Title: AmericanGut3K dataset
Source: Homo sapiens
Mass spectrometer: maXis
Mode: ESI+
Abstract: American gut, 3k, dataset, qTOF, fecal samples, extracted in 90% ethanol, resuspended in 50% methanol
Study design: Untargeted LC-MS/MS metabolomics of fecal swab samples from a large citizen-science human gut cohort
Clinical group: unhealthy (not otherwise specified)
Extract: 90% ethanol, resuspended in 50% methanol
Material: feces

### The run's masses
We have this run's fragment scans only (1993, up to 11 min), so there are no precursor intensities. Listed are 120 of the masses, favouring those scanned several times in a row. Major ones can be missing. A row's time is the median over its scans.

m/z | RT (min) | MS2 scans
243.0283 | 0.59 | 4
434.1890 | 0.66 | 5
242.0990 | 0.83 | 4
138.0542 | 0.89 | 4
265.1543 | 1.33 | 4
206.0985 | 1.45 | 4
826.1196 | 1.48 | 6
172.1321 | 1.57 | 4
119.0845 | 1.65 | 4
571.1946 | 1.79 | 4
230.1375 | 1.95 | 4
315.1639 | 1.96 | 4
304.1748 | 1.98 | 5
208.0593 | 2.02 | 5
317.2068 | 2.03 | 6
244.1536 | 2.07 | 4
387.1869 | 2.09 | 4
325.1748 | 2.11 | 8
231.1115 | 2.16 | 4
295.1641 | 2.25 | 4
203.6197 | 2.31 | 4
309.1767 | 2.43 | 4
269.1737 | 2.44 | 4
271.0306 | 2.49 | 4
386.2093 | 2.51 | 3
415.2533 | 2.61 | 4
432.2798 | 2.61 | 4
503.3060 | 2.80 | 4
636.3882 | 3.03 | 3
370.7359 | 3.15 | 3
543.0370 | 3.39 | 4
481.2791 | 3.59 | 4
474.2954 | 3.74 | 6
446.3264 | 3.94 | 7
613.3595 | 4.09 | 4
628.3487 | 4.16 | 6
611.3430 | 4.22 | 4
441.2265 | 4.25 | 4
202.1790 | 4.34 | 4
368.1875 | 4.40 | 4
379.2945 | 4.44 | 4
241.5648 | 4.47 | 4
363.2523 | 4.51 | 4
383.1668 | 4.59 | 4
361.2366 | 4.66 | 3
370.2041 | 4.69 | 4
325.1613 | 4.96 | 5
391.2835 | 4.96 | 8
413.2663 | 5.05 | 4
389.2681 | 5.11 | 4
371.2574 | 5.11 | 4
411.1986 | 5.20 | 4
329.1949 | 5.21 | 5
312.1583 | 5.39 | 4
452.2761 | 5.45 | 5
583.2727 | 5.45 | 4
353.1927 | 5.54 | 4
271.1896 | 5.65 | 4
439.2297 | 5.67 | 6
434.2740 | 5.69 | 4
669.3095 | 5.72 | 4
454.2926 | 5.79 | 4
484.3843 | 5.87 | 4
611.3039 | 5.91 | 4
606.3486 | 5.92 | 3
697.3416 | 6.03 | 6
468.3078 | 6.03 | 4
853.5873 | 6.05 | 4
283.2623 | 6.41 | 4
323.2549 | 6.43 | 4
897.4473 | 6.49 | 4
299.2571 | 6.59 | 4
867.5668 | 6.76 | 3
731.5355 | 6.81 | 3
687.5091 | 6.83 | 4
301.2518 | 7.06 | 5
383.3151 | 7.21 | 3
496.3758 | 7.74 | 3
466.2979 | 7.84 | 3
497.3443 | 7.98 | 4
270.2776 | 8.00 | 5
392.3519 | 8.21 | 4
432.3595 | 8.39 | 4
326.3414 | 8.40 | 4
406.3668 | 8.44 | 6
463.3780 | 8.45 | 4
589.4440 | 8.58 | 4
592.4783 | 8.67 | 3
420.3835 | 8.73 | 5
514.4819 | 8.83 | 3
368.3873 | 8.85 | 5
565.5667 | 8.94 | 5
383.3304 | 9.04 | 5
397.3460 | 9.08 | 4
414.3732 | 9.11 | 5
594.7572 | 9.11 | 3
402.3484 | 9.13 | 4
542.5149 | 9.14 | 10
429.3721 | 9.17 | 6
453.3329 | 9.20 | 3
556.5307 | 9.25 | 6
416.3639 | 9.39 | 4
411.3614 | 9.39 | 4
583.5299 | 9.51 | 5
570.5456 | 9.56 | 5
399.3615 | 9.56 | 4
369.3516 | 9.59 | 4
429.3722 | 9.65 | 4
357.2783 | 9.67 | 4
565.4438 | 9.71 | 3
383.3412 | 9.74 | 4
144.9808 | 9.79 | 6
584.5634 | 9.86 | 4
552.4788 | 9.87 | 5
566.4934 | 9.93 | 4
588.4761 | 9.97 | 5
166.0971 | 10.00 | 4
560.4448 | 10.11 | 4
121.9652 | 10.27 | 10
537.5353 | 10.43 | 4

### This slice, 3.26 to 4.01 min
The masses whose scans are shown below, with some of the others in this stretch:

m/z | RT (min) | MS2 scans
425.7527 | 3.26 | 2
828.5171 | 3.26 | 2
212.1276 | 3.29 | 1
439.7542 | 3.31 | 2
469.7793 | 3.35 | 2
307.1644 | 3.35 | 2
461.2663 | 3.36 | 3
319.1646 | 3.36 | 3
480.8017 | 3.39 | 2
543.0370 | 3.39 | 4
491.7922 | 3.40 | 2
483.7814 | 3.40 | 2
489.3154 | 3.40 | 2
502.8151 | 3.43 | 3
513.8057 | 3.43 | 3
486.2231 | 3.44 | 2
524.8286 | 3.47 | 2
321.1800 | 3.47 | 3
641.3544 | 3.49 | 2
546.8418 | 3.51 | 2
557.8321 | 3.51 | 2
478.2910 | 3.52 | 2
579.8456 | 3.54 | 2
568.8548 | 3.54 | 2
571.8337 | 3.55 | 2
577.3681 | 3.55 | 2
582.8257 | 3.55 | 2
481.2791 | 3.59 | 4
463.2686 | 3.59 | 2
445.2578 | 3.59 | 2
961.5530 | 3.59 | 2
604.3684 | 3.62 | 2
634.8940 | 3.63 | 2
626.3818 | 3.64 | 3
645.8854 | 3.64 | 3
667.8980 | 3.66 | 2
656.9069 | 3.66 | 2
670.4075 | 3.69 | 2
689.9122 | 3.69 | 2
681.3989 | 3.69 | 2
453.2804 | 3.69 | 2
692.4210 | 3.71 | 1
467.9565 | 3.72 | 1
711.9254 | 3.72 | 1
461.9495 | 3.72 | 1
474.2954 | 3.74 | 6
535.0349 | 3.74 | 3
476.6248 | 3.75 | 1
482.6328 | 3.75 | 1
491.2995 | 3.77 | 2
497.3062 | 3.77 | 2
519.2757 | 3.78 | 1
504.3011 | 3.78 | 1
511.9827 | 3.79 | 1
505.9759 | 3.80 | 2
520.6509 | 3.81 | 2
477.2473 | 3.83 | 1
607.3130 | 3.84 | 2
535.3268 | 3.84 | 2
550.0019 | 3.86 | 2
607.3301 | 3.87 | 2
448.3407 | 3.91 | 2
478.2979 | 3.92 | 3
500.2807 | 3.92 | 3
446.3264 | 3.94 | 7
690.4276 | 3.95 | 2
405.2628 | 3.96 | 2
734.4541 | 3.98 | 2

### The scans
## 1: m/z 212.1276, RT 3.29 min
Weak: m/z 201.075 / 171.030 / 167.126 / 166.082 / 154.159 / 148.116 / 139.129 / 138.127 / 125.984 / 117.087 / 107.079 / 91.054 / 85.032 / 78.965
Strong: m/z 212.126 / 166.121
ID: C11H18NO3+; most likely C11H17NO3 as [M+H]+. No structure assigned. This scan alone may not settle the call. Confidence 0.78.
Peaks: 91.054 C7H7+; 138.127 C9H16N+ (C2H2O3 lost); 166.121 C10H16NO+ (CH2O2 lost); 212.126 C11H18NO3+ precursor

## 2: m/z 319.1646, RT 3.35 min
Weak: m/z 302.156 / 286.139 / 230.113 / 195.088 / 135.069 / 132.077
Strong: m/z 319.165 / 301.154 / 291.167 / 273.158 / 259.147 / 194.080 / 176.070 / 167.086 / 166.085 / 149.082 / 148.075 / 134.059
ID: C17H23N2O4+; most likely C17H22N2O4 as [M+H]+. No structure assigned. Confidence 0.95.
Peaks: 134.059 C8H8NO+; 148.075 C9H10NO+; 149.082 C9H11NO+•; 166.085 C9H12NO2+; 176.070 C10H10NO2+; 194.080 C10H12NO3+; 273.158 C16H21N2O2+ (CH2O2 lost); 291.167 C16H23N2O3+ (CO lost); 301.154 C17H21N2O3+ (H2O lost); 319.165 C17H23N2O4+ precursor

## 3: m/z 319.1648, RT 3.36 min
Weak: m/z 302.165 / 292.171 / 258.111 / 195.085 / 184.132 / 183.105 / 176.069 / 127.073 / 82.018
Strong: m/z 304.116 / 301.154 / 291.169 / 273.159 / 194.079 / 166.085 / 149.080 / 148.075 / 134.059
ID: C17H23N2O4+; most likely C17H22N2O4 as [M+H]+. No structure assigned. Confidence 0.90.
Peaks: 134.059 C8H8NO+; 148.075 C9H10NO+; 166.085 C9H12NO2+; 176.069 C10H10NO2+; 184.132 C10H18NO2+; 194.079 C10H12NO3+; 258.111 C15H16NO3+ (C2H7NO lost); 273.159 C16H21N2O2+ (CH2O2 lost); 291.169 C16H23N2O3+ (CO lost); 301.154 C17H21N2O3+ (H2O lost)

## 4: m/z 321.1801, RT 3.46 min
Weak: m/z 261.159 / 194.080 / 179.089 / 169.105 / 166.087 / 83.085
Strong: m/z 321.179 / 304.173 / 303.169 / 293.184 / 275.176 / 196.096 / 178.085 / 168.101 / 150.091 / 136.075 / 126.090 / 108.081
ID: The ion is C17H25N2O4+. Confidence 1.00.
Peaks: 83.085 C6H11+; 108.081 C7H10N+; 126.090 C7H12NO+; 136.075 C8H10NO+; 150.091 C9H12NO+; 168.101 C9H14NO2+; 178.085 C10H12NO2+; 194.080 C10H12NO3+; 196.096 C10H14NO3+; 261.159 C15H21N2O2+ (C2H4O2 lost); 293.184 C16H25N2O3+ (CO lost); 303.169 C17H23N2O3+ (H2O lost); 321.179 C17H25N2O4+ precursor

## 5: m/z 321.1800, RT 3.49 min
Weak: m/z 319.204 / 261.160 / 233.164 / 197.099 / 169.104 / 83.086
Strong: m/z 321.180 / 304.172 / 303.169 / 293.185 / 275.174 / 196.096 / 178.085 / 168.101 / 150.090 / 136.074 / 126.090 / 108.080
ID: The ion is C17H25N2O4+. Confidence 1.00.
Peaks: 83.086 C6H11+; 108.080 C7H10N+; 126.090 C7H12NO+; 136.074 C8H10NO+; 150.090 C9H12NO+; 168.101 C9H14NO2+; 178.085 C10H12NO2+; 196.096 C10H14NO3+; 233.164 C14H21N2O+ (C3H4O3 lost); 261.160 C15H21N2O2+ (C2H4O2 lost); 275.174 C16H23N2O2+ (CH2O2 lost); 293.185 C16H25N2O3+ (CO lost); 303.169 C17H23N2O3+ (H2O lost); 321.180 C17H25N2O4+ precursor

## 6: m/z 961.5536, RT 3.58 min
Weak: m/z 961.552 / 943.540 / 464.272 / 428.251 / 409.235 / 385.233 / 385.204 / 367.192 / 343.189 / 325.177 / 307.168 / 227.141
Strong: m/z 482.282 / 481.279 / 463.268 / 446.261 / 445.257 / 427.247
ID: The ion is C52H81O16+. Confidence 0.93.
Peaks: 227.141 C16H19O+; 307.168 C21H23O2+; 325.177 C21H25O3+; 343.189 C21H27O4+; 367.192 C16H31O9+; 385.204 C16H33O10+; 385.233 C24H33O4+; 409.235 C26H33O4+; 427.247 C26H35O5+; 445.257 C26H37O6+; 463.268 C26H39O7+; 481.279 C26H41O8+; 943.540 C52H79O15+ (H2O lost); 961.552 C52H81O16+ precursor

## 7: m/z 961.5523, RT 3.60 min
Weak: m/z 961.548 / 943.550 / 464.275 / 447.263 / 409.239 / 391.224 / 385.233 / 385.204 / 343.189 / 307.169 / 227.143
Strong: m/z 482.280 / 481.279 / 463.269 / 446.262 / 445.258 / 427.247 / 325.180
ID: The ion is C52H81O16+. Confidence 0.93.
Peaks: 227.143 C16H19O+; 307.169 C21H23O2+; 325.180 C21H25O3+; 343.189 C21H27O4+; 385.204 C16H33O10+; 385.233 C24H33O4+; 391.224 C26H31O3+; 409.239 C19H37O9+; 427.247 C26H35O5+; 445.258 C26H37O6+; 463.269 C26H39O7+; 481.279 C26H41O8+; 961.548 C52H81O16+ precursor

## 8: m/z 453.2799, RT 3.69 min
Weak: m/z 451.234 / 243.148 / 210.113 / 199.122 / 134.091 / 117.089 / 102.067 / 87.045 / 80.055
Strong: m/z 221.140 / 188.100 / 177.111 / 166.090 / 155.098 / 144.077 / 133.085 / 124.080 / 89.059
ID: Fragments with one fitting formula: 89.059 C4H9O2+, 87.045 C4H7O2+. Commonly read as 89.059 (polyethylene glycol unit), though other structures fit. Formula: undetermined. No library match.

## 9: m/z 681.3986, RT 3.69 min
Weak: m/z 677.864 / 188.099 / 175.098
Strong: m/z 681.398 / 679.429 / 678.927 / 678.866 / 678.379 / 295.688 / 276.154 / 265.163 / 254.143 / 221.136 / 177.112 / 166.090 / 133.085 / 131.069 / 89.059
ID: Fragments with one fitting formula: 89.059 C4H9O2+. Commonly read as 89.059 (polyethylene glycol unit), though other structures fit. Formula: undetermined. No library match.

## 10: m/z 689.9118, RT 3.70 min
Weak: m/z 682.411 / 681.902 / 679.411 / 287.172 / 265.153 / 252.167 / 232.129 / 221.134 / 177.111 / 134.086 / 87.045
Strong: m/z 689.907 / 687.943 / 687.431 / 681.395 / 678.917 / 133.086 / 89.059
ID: Fragments with one fitting formula: 133.086 C6H13O3+, 89.059 C4H9O2+, 87.045 C4H7O2+. Commonly read as 133.086 (polyethylene glycol unit), 89.059 (polyethylene glycol unit), though other structures fit. Formula: undetermined. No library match.

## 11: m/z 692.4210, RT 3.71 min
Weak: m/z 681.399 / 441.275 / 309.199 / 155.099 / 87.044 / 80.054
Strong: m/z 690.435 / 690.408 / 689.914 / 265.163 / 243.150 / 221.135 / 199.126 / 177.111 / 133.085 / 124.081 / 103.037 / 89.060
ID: Ion formula probably C34H62NO13+. This scan alone may not settle the call. Confidence 0.80.
Peaks: 87.044 C4H7O2+; 89.060 C4H9O2+; 103.037 C4H7O3+; 133.085 C6H13O3+; 177.111 C8H17O4+; 265.163 C12H25O6+

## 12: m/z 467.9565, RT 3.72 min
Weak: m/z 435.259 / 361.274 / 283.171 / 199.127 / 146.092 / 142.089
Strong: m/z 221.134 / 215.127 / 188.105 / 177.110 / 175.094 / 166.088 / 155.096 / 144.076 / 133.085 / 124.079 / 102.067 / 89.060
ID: Fragments with one fitting formula: 89.060 C4H9O2+. Commonly read as 89.060 (polyethylene glycol unit), though other structures fit. Formula: undetermined. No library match.

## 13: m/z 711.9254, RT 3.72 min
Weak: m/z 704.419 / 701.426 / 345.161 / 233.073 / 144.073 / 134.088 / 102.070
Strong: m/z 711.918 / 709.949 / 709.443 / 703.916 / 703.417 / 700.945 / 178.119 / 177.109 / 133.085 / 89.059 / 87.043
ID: Fragments with one fitting formula: 89.059 C4H9O2+, 87.043 C4H7O2+. Commonly read as 89.059 (polyethylene glycol unit), though other structures fit. Formula: undetermined. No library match.

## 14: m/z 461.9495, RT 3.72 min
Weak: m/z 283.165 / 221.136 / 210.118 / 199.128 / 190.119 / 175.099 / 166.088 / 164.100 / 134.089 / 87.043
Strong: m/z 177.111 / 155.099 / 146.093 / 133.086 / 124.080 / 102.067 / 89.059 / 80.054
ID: Fragments with one fitting formula: 133.086 C6H13O3+, 89.059 C4H9O2+, 87.043 C4H7O2+. Commonly read as 133.086 (polyethylene glycol unit), 89.059 (polyethylene glycol unit), though other structures fit. Formula: undetermined. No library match.

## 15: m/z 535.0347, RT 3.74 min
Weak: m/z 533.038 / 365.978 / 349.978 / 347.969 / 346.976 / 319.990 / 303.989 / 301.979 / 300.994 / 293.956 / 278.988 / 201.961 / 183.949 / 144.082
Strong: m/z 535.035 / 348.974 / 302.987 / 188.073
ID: Candidate ion formulas, none certain: C14H21N2O16P2+, score 0.09. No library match.

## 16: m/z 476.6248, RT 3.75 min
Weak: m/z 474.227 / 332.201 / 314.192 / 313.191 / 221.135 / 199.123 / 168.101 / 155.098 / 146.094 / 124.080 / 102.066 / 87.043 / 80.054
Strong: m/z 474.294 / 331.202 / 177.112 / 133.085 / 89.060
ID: Fragments with one fitting formula: 89.060 C4H9O2+, 87.043 C4H7O2+. Commonly read as 89.060 (polyethylene glycol unit), though other structures fit. Formula: undetermined. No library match.

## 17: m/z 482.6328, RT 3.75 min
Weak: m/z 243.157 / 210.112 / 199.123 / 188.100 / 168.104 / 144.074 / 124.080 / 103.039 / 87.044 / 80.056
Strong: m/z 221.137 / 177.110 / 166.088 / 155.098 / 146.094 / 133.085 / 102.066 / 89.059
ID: Fragments with one fitting formula: 103.039 C4H7O3+, 89.059 C4H9O2+, 87.044 C4H7O2+. Commonly read as 89.059 (polyethylene glycol unit), though other structures fit. Formula: undetermined. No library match.

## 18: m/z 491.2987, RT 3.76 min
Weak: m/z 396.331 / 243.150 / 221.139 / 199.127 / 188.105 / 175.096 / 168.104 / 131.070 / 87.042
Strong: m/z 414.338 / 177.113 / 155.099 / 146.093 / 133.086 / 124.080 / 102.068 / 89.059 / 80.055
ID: Ion formula probably C28H43O7+. This scan alone may not settle the call. Confidence 0.76.
Peaks: 87.042 C4H7O2+; 131.070 C6H11O3+; 175.096 C8H15O4+

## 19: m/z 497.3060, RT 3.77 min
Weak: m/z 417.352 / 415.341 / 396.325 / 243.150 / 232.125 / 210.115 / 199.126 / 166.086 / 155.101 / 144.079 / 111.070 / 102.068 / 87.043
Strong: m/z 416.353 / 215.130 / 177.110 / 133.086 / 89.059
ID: Ion formula probably C27H45O8+. This scan alone may not settle the call. Confidence 0.66.
Peaks: 87.043 C4H7O2+

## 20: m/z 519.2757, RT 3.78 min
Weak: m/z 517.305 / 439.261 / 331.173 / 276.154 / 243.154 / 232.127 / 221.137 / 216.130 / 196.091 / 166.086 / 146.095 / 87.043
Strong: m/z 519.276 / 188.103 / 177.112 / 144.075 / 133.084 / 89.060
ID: Ion formula probably C25H43O11+. This scan alone may not settle the call. Confidence 0.81.
Peaks: 87.043 C4H7O2+; 89.060 C4H9O2+; 133.084 C6H13O3+; 177.112 C8H17O4+; 221.137 C10H21O5+; 331.173 C16H27O7+; 519.276 C25H43O11+ precursor
Ranked candidates for C25H42O11 [M+H]+: O=Cc1ccc(OCCOCCOCCOCCOCCOCCOCCOCCOCCO)cc1 15%; none of these 85%

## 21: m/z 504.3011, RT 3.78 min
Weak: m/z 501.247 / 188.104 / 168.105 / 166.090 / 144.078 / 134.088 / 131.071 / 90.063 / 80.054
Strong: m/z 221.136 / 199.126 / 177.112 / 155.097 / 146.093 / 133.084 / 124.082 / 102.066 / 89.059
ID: The ion is C21H46NO12+. This scan alone may not settle the call. Confidence 0.91.
Peaks: 89.059 C4H9O2+; 131.071 C6H11O3+; 133.084 C6H13O3+; 177.112 C8H17O4+; 221.136 C10H21O5+

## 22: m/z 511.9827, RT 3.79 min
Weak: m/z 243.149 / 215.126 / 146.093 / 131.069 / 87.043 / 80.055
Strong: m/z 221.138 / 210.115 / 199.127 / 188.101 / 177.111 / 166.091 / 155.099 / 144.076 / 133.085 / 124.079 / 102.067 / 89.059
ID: Fragments with one fitting formula: 89.059 C4H9O2+, 87.043 C4H7O2+. Commonly read as 89.059 (polyethylene glycol unit), though other structures fit. Formula: undetermined. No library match.

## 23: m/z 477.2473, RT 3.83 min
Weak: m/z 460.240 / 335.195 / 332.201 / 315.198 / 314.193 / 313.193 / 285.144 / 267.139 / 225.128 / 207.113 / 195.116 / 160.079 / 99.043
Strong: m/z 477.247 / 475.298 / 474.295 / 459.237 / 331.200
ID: The ion is C26H37O8+. This scan alone may not settle the call. Some main peaks are unassigned, so the spectrum may be mixed.

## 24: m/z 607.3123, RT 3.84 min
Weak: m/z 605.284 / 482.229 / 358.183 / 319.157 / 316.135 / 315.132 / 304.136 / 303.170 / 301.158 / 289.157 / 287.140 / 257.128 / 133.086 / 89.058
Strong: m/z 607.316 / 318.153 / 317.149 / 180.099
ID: C33H43N4O7+; most likely C33H42N4O7 as [M+H]+. No structure assigned. Confidence 0.95.
Peaks: 257.128 C15H17N2O2+; 315.132 C17H19N2O4+; 358.183 C17H28NO7+; 607.316 C33H43N4O7+ precursor
Ranked candidates for C33H42N4O7 [M+H]+: C=CC1=C(C)C(Cc2[nH]c(Cc3[nH]c(C=C4NC(=O)C(C)C4CC)c(C)c3CCC(=O)O)c(CC(O)C(=O)O)c2C)NC1=O 8%; C=CC1=C(C)C(Cc2[nH]c(Cc3[nH]c(C=C4NC(=O)C(C)C4CCO)c(C)c3CCC(=O)O)c(CCC(=O)O)c2C)NC1=O 4%; C=CC1=C(C)C(Cc2[nH]c(Cc3[nH]c(C=C4NC(=O)C(C)C4C(C)O)c(C)c3CCC(=O)O)c(CCC(=O)O)c2C)NC1=O 4%; CC=C1C(=O)NC(Cc2[nH]c(Cc3[nH]c(C=C4NC(=O)C(C)C4CC)c(C)c3CCC(=O)O)c(CCC(=O)O)c2C)C1=CO 3%; none of these 81%

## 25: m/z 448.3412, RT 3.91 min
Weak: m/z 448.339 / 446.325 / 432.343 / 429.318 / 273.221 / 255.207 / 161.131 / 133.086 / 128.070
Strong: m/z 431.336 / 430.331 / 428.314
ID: The ion is C27H46NO4+. Confidence 1.00. Class: Steroids and steroid derivatives.
Peaks: 128.070 C6H10NO2+; 161.131 C12H17+; 430.331 C27H44NO3+ (H2O lost); 448.339 C27H46NO4+ precursor

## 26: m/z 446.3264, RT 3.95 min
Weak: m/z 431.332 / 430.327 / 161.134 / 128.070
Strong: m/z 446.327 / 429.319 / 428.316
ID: The ion is C27H44NO4+. Confidence 1.00.
Peaks: 428.316 C27H42NO3+ (H2O lost); 446.327 C27H44NO4+ precursor

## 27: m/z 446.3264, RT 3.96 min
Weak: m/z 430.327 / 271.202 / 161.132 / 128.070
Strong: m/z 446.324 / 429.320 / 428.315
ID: The ion is C27H44NO4+. Confidence 1.00. Class: Steroids and steroid derivatives.
Peaks: 128.070 C6H10NO2+; 428.315 C27H42NO3+ (H2O lost); 446.324 C27H44NO4+ precursor

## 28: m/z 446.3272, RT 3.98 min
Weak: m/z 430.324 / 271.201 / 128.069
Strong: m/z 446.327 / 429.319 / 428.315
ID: The ion is C27H44NO4+. Confidence 1.00.
Peaks: 428.315 C27H42NO3+ (H2O lost); 446.327 C27H44NO4+ precursor

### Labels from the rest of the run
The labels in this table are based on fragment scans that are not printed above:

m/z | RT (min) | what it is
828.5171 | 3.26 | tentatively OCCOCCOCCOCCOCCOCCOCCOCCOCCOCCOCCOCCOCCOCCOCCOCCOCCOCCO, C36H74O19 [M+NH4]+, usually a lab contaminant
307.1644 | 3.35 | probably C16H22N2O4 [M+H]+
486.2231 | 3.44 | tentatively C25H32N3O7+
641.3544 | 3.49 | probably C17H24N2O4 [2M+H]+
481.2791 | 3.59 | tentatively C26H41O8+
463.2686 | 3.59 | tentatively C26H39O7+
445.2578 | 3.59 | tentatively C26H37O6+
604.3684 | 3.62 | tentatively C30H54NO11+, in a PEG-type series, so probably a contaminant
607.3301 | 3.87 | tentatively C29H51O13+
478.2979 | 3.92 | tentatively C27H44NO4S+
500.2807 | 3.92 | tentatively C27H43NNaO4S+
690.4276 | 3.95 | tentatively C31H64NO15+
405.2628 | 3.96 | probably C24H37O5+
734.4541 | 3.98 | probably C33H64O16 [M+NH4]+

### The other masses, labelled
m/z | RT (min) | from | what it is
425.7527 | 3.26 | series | probably a PEG-type polymer or detergent, in a series with steps of C2H4O
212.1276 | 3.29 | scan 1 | probably C11H17NO3 [M+H]+
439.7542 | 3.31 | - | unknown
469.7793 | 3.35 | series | probably a PEG-type polymer or detergent, in a series with steps of C2H4O
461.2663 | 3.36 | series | probably a PEG-type polymer or detergent, in a series with steps of C2H4O
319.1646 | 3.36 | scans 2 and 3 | probably C17H22N2O4 [M+H]+
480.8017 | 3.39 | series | probably a PEG-type polymer or detergent, in a series with steps of C2H4O
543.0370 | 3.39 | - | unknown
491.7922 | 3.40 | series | probably a PEG-type polymer or detergent, in a series with steps of C2H4O
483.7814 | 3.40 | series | probably a PEG-type polymer or detergent, in a series with steps of C2H4O
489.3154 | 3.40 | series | probably a PEG-type polymer or detergent, in a series with steps of C2H4O
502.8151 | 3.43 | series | probably a PEG-type polymer or detergent, in a series with steps of C2H4O
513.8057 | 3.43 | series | probably a PEG-type polymer or detergent, in a series with steps of C2H4O
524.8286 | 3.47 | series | probably a PEG-type polymer or detergent, in a series with steps of C2H4O
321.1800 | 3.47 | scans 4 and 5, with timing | probably [M+H]+ of the molecule that gives 641.3544 (C17H24N2O4)
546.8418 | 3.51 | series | probably a PEG-type polymer or detergent, in a series with steps of C2H4O
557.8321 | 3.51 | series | probably a PEG-type polymer or detergent, in a series with steps of C2H4O
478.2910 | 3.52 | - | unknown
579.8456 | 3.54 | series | probably a PEG-type polymer or detergent, in a series with steps of C2H4O
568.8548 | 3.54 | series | probably a PEG-type polymer or detergent, in a series with steps of C2H4O
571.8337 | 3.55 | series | probably a PEG-type polymer or detergent, in a series with steps of C2H4O
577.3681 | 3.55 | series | probably a PEG-type polymer or detergent, in a series with steps of C2H4O
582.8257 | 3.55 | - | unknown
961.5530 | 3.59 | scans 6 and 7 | C52H81O16+
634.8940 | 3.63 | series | probably a PEG-type polymer or detergent, in a series with steps of C2H4O
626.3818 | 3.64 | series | probably a PEG-type polymer or detergent, in a series with steps of C2H4O
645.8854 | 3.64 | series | probably a PEG-type polymer or detergent, in a series with steps of C2H4O
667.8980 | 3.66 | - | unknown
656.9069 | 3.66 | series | probably a PEG-type polymer or detergent, in a series with steps of C2H4O
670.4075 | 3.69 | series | probably a PEG-type polymer or detergent, in a series with steps of C2H4O
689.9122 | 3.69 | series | probably a PEG-type polymer or detergent, in a series with steps of C2H4O
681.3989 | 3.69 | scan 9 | unknown
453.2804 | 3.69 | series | probably a PEG-type polymer or detergent, in a series with steps of C2H4O
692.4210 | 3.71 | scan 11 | tentatively C34H62NO13+, in a PEG-type series, so probably a contaminant
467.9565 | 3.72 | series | probably a PEG-type polymer or detergent, in a series with steps of C2H4O
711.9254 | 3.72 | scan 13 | unknown
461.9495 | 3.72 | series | probably a PEG-type polymer or detergent, in a series with steps of C2H4O
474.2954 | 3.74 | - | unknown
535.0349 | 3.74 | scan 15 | unknown
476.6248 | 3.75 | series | probably a PEG-type polymer or detergent, in a series with steps of C2H4O
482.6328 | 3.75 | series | probably a PEG-type polymer or detergent, in a series with steps of C2H4O
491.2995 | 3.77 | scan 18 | tentatively C28H43O7+, in a PEG-type series, so probably a contaminant
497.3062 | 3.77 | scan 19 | tentatively C27H45O8+, in a PEG-type series, so probably a contaminant
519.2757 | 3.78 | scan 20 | tentatively C25H43O11+
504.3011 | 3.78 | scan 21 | probably C21H46NO12+
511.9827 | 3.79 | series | probably a PEG-type polymer or detergent, in a series with steps of C2H4O
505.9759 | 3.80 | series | probably a PEG-type polymer or detergent, in a series with steps of C2H4O
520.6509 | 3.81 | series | probably a PEG-type polymer or detergent, in a series with steps of C2H4O
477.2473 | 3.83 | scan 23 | probably C26H37O8+ (the spectrum may be mixed)
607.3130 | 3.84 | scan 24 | probably C33H42N4O7 [M+H]+
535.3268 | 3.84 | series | probably a PEG-type polymer or detergent, in a series with steps of C2H4O
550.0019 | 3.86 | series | probably a PEG-type polymer or detergent, in a series with steps of C2H4O
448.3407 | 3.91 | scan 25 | C27H46NO4+
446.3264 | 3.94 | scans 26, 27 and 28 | C27H44NO4+

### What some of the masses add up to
- At 3.49 min, 2 masses probably come from one molecule, C17H24N2O4: 641.3544 [2M+H]+ and 321.1800 [M+H]+.